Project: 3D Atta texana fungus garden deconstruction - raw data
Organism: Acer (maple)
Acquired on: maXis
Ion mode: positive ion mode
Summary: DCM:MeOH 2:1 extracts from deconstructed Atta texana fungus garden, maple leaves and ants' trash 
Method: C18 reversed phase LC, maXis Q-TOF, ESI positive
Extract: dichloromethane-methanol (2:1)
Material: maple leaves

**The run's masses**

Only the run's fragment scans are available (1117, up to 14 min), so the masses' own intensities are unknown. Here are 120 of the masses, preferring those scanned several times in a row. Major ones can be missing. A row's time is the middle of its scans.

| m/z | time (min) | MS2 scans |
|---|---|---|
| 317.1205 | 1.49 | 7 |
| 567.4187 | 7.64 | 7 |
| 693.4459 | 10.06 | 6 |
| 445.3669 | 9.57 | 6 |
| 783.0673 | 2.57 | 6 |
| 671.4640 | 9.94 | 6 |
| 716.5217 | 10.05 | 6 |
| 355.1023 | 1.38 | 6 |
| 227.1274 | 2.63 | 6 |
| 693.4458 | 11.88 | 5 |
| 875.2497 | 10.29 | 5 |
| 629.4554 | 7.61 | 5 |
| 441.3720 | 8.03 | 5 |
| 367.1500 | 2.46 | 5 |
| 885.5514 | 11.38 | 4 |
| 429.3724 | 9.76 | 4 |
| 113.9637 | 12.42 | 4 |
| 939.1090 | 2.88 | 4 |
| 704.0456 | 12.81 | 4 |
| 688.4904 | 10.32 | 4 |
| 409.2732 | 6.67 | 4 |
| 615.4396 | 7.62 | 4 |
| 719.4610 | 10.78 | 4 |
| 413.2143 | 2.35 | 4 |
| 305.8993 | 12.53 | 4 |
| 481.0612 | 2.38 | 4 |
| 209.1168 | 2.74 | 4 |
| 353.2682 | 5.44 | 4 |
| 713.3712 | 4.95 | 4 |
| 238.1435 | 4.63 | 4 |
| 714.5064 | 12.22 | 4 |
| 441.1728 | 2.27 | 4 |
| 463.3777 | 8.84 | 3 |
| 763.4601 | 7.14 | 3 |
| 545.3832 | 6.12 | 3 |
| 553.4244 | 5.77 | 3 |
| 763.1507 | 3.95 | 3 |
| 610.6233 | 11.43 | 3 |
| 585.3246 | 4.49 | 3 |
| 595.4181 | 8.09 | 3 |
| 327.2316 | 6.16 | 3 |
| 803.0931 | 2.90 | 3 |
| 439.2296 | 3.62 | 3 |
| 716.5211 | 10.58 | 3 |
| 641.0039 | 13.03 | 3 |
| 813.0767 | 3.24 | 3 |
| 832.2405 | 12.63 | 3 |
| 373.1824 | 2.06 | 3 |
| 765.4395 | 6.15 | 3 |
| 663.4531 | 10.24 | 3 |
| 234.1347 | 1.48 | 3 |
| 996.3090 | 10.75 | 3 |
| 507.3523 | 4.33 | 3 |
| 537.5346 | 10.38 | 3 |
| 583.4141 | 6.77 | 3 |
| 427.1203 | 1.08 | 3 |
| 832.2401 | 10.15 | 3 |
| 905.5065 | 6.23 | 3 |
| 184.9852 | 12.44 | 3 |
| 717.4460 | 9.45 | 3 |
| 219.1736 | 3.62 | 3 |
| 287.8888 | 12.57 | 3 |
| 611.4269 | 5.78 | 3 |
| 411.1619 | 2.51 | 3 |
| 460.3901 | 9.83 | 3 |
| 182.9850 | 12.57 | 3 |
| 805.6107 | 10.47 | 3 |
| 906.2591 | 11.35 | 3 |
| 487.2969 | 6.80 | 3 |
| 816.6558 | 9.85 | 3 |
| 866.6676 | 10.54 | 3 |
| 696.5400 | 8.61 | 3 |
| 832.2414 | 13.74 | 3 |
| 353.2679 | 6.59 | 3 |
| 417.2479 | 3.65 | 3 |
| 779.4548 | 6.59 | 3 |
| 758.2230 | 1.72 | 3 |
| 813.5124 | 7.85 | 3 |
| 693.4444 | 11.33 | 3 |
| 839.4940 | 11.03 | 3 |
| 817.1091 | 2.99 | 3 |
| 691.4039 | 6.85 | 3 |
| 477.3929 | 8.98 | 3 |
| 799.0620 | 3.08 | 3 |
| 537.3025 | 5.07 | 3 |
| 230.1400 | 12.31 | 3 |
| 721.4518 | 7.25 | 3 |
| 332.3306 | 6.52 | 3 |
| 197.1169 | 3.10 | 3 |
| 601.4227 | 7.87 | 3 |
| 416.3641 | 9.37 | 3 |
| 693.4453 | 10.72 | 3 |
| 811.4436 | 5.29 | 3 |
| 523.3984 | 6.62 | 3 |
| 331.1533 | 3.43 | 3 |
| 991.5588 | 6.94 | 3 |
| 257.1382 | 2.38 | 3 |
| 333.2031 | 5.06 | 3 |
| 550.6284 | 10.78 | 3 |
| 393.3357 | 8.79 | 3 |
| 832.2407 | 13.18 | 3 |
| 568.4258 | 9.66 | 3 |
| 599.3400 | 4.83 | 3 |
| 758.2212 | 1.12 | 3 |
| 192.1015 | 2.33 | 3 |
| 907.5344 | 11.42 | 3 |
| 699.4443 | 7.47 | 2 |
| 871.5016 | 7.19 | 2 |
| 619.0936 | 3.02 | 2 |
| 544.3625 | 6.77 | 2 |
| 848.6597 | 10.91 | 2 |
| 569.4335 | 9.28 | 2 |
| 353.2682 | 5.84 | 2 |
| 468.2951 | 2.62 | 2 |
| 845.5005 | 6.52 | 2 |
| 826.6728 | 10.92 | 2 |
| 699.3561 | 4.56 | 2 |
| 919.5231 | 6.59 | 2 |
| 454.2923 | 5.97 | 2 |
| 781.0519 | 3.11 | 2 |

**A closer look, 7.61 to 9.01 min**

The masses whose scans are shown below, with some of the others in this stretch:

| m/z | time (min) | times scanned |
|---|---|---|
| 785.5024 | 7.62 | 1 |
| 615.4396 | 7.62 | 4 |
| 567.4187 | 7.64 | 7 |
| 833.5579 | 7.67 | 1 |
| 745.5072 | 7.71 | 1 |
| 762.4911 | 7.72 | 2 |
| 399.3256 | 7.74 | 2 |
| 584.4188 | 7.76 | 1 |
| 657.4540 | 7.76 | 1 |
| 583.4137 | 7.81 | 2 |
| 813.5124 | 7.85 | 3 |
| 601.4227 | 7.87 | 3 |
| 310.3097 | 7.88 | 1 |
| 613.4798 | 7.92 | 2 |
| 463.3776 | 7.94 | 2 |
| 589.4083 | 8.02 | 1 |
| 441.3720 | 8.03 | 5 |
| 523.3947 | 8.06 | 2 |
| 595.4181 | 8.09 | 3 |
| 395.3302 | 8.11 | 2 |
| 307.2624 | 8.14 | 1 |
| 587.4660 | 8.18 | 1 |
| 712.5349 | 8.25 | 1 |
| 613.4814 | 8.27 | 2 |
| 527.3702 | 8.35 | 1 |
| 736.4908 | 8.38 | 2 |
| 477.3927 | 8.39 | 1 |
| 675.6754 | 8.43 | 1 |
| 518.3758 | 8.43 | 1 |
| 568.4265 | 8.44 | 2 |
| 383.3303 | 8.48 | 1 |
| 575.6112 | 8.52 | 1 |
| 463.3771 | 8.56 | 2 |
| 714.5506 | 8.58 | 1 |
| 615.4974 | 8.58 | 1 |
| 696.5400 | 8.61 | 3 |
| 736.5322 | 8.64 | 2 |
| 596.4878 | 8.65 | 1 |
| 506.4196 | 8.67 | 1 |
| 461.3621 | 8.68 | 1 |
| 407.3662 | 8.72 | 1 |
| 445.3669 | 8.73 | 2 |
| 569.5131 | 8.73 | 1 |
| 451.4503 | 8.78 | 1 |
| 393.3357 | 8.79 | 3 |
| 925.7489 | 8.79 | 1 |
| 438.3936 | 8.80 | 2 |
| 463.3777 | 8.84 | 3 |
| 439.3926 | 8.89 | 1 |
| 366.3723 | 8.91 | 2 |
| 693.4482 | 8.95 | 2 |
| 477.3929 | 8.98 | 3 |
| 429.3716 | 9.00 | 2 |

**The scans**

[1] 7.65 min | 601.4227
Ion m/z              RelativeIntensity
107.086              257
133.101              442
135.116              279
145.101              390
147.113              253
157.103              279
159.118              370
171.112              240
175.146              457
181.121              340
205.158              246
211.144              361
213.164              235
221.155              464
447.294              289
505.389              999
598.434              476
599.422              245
Small ions: 145.101 C11H13+, 135.116 C10H15+, 133.101 C10H13+, 107.086 C8H11+. Formula: undetermined. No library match.

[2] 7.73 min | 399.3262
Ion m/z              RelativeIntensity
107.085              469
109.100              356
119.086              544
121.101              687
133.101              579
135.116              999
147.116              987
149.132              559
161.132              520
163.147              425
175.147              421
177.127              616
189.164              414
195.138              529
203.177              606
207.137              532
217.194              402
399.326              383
Tentative composition C27H43O2+. Confidence 0.82.

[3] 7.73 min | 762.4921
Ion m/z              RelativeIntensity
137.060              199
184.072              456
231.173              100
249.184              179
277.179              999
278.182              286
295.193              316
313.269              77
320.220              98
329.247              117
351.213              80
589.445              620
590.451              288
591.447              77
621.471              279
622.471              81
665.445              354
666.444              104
Neutral losses: C2H8NO4P to 621.471. Formula: undetermined. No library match.

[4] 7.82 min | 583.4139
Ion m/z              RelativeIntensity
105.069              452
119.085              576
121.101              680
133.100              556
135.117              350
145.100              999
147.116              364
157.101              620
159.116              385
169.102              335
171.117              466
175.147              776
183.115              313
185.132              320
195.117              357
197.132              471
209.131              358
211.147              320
Composition C40H55O3+; not identified further. Confidence 0.98. Class: Prenol lipids.

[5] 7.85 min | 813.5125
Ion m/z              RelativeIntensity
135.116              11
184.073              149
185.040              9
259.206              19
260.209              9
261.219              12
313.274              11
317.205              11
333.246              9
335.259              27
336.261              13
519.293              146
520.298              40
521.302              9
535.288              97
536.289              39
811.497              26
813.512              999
Small ions: 135.116 C10H15+. Formula: undetermined. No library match.

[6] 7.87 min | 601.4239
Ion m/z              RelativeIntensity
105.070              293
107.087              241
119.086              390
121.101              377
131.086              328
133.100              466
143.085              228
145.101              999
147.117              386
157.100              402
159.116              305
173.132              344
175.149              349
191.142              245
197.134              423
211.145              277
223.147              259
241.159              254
Composition C40H57O4+; not identified further. Confidence 1.00. Class: Prenol lipids.

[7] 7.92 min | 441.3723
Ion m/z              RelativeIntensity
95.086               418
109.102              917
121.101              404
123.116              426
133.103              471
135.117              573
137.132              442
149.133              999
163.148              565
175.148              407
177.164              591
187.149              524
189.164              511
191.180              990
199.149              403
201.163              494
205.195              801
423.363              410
Composition C30H49O2+; not identified further. Confidence 1.00.

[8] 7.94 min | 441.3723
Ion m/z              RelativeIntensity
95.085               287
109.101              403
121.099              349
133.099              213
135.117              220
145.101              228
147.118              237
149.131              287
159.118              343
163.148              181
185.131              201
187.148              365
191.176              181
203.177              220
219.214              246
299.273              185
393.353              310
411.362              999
Neutral losses: CH2O to 411.362. Composition C30H49O2+; not identified further.

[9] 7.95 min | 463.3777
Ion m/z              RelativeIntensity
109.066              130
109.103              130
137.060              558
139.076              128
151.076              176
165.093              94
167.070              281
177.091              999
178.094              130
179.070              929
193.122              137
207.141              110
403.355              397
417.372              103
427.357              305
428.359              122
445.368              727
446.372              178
Neutral losses: H2O to 445.368, 2 H2O to 427.357, CH2O2 to 417.372, C2H4O2 to 403.355. C29H51O4+; most likely C29H50O4 as [M+H]+. No structure assigned. Confidence 0.77.
Ranked candidates for C29H50O4 [M+H]+:
  0.09 Alpha-Tocospiro A, CC(=O)C1(O)C(C)=C(C)C(=O)C12CCC(C)(CCCC(C)CCCC(C)CCCC(C)C)O2
  0.04 CC(=O)C12OC(C)(CCCC(C)CCCC(C)CCCC(C)C)CCC1(O)C(=O)C(C)=C2C
  0.04 CC1=C2CCC(C)(CCCC(C)CCCC(C)CCCC(C)C)OC23OC3(C)C(C)(O)C1=O
  0.03 CC1=C(C)C(=O)C2(CCC(C)(O)CCCC(C)CCCC(C)CCCC(C)C)OC2(C)C1=O
  0.80 not listed

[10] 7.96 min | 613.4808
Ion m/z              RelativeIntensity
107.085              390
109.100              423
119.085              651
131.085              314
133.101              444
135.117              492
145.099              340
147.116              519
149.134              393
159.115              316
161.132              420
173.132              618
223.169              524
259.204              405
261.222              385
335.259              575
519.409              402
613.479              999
C39H65O5+; most likely C39H64O5 as [M+H]+. No structure assigned. Confidence 0.89.

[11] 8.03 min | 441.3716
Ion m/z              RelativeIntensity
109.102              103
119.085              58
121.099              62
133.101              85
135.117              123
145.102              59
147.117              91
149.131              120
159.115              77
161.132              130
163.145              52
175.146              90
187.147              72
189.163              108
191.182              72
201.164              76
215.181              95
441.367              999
Small ions: 161.132 C12H17+, 147.117 C11H15+, 135.117 C10H15+, 133.101 C10H13+, 119.085 C9H11+. Formula: undetermined. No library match.

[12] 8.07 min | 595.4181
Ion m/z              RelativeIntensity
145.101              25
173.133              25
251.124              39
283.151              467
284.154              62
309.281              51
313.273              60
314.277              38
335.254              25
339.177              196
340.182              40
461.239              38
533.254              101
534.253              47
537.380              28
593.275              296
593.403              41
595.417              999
C32H60NaO8+; most likely C32H60O8 as [M+Na]+. No structure assigned. Confidence 0.92.

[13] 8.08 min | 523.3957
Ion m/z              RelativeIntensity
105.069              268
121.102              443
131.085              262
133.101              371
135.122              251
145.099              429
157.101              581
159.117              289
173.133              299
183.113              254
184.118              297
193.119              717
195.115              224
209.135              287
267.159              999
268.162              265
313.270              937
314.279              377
Small ions: 173.133 C13H17+, 159.117 C12H15+, 157.101 C12H13+, 133.101 C10H13+, 105.069 C8H9+. Formula: undetermined. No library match.

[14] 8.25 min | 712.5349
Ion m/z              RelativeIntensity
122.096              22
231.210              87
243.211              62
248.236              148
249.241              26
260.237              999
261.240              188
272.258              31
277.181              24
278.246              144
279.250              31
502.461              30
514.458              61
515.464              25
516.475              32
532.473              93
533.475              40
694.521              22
A weak lead: HexCer 34:3;O3, C40H73NO9, [M+H]+. Confidence 0.59.

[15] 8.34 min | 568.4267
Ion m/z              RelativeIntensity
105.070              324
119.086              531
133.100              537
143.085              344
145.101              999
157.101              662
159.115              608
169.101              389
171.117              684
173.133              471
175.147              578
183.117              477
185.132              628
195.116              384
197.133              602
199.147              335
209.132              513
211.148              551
Small ions: 171.117 C13H15+, 157.101 C12H13+, 145.101 C11H13+, 133.100 C10H13+, 119.086 C9H11+. Tentative formulas, best first: C36H59NO2P+ 0.11. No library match.

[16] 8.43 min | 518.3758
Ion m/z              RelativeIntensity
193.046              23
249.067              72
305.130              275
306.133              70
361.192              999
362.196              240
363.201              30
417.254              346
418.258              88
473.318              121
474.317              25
Neutral losses: C2H7N to 473.318. Tentative formulas, best first: C31H53NO3P+ 0.12. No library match.

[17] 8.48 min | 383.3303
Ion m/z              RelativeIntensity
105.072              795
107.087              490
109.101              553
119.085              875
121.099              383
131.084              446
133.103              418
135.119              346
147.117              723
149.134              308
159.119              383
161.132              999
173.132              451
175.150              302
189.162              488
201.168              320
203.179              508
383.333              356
Composition C27H43O+; not identified further.

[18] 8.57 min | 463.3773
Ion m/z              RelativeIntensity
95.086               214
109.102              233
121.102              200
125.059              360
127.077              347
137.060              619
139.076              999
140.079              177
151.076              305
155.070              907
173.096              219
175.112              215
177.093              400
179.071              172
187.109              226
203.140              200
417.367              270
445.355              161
Tentative composition C29H51O4+. Confidence 0.74.
Ranked candidates for C29H50O4 [M+H]+:
  0.10 Alpha-Tocospiro A, CC(=O)C1(O)C(C)=C(C)C(=O)C12CCC(C)(CCCC(C)CCCC(C)CCCC(C)C)O2
  0.90 not listed

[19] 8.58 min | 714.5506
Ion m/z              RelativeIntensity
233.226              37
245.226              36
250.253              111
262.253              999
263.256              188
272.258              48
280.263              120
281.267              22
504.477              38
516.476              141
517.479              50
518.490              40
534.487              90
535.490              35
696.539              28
A weak lead: HexCer 34:2;O3, C40H75NO9, [M+H]+. Confidence 0.53.

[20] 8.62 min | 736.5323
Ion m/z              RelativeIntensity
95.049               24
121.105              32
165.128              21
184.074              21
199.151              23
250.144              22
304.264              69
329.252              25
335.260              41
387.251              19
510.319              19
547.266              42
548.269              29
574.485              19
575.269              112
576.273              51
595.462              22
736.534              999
Elutes with scan 19, and together they fit one molecule, C40H75NO9, as [M+H]+ there and [M+Na]+ here. So this ion is probably C40H75NNaO9+.

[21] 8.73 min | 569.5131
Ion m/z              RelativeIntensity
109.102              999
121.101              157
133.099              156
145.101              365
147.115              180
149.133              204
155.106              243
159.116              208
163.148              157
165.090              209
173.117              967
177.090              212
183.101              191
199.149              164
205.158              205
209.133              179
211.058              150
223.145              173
Small ions: 163.148 C12H19+, 159.116 C12H15+, 145.101 C11H13+, 121.101 C9H13+. Formula: undetermined. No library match.

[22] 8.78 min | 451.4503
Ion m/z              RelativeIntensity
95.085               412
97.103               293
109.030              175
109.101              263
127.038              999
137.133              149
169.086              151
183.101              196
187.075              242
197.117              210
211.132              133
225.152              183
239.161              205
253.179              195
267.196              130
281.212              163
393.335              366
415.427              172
Tentative composition C30H59O2+. Some main peaks are unassigned, so the spectrum may be mixed.

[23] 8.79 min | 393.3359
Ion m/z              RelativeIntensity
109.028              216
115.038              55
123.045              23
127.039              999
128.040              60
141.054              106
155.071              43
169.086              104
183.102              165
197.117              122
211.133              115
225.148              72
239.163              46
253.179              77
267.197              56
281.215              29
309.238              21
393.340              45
Small ions: 169.086 C9H13O3+, 141.054 C7H9O3+, 127.039 C6H7O3+, 115.038 C5H7O3+, 109.028 C6H5O2+. Formula: undetermined. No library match.

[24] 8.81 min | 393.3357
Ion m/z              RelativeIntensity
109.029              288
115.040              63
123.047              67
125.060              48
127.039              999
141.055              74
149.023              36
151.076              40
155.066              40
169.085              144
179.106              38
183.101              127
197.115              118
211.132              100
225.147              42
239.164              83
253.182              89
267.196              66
Small ions: 141.055 C7H9O3+, 127.039 C6H7O3+, 115.040 C5H7O3+. Formula: undetermined. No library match.

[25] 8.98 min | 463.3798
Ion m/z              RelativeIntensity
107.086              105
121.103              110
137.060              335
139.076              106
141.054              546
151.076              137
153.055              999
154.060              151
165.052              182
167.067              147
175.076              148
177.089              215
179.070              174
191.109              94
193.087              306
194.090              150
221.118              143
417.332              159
C29H51O4+; most likely C29H50O4 as [M+H]+. No structure assigned. This scan alone may not settle the call. Confidence 0.77.
Ranked candidates for C29H50O4 [M+H]+:
  0.06 Alpha-Tocospiro A, CC(=O)C1(O)C(C)=C(C)C(=O)C12CCC(C)(CCCC(C)CCCC(C)CCCC(C)C)O2
  0.04 CC(=O)C12OC(C)(CCCC(C)CCCC(C)CCCC(C)C)CCC1(O)C(=O)C(C)=C2C
  0.03 CC1=C(C)C(=O)C2(CCC(C)(O)CCCC(C)CCCC(C)CCCC(C)C)OC2(C)C1=O
  0.87 not listed

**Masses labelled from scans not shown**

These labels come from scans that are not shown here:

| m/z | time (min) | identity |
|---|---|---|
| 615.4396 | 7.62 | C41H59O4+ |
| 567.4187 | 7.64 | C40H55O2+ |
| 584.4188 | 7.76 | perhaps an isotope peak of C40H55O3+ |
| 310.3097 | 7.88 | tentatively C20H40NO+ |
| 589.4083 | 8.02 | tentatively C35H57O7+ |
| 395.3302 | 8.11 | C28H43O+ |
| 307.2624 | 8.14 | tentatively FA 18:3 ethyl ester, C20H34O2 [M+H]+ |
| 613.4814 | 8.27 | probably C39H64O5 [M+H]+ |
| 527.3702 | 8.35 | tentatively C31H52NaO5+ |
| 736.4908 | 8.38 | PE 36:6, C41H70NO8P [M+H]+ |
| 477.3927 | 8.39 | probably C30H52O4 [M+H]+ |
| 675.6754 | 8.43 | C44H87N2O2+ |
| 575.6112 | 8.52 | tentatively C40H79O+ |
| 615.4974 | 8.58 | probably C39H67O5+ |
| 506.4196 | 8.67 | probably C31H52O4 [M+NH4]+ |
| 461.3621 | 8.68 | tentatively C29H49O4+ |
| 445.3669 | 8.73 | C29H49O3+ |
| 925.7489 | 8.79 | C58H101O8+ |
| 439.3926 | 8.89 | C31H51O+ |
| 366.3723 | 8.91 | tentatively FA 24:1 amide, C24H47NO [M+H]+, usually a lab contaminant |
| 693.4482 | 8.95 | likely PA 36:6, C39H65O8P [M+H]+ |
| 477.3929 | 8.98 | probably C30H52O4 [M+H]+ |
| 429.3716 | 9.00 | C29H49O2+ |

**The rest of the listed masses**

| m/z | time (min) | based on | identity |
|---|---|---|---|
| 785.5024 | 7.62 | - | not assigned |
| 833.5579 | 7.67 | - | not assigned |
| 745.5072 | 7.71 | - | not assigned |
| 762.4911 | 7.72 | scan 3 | not assigned |
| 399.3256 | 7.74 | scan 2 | tentatively C27H43O2+ |
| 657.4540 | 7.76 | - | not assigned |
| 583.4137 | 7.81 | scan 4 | C40H55O3+ |
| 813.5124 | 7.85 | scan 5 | not assigned |
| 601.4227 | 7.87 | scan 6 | C40H57O4+ |
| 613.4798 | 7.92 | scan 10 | probably C39H64O5 [M+H]+ |
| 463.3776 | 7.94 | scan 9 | probably C29H50O4 [M+H]+ |
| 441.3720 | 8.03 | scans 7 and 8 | C30H49O2+ |
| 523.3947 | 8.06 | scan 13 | not assigned |
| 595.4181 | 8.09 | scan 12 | probably C32H60O8 [M+Na]+ |
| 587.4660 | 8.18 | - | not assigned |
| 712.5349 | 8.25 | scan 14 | tentatively HexCer 34:3;O3, C40H73NO9 [M+H]+ |
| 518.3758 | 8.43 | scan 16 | not assigned |
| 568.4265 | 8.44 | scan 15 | not assigned |
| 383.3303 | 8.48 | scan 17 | probably C27H43O+ |
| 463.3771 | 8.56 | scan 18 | tentatively C29H51O4+ |
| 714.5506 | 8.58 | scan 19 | tentatively HexCer 34:2;O3, C40H75NO9 [M+H]+ |
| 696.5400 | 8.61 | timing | probably [M+H-H2O]+ of the molecule that gives 714.5506 (tentatively HexCer 34:2;O3) |
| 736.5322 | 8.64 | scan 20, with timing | probably [M+Na]+ of the molecule that gives 714.5506 (tentatively HexCer 34:2;O3) |
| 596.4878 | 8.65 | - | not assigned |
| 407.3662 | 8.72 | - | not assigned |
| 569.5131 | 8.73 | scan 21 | not assigned |
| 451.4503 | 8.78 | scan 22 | tentatively C30H59O2+ (the spectrum may be mixed) |
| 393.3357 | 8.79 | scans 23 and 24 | not assigned |
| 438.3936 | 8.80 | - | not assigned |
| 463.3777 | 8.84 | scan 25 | probably C29H50O4 [M+H]+ |

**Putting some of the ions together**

- At 8.58 min, 3 masses probably come from one molecule, tentatively HexCer 34:2;O3 (C40H75NO9): 714.5506 [M+H]+, 736.5322 [M+Na]+ and 696.5400 [M+H-H2O]+.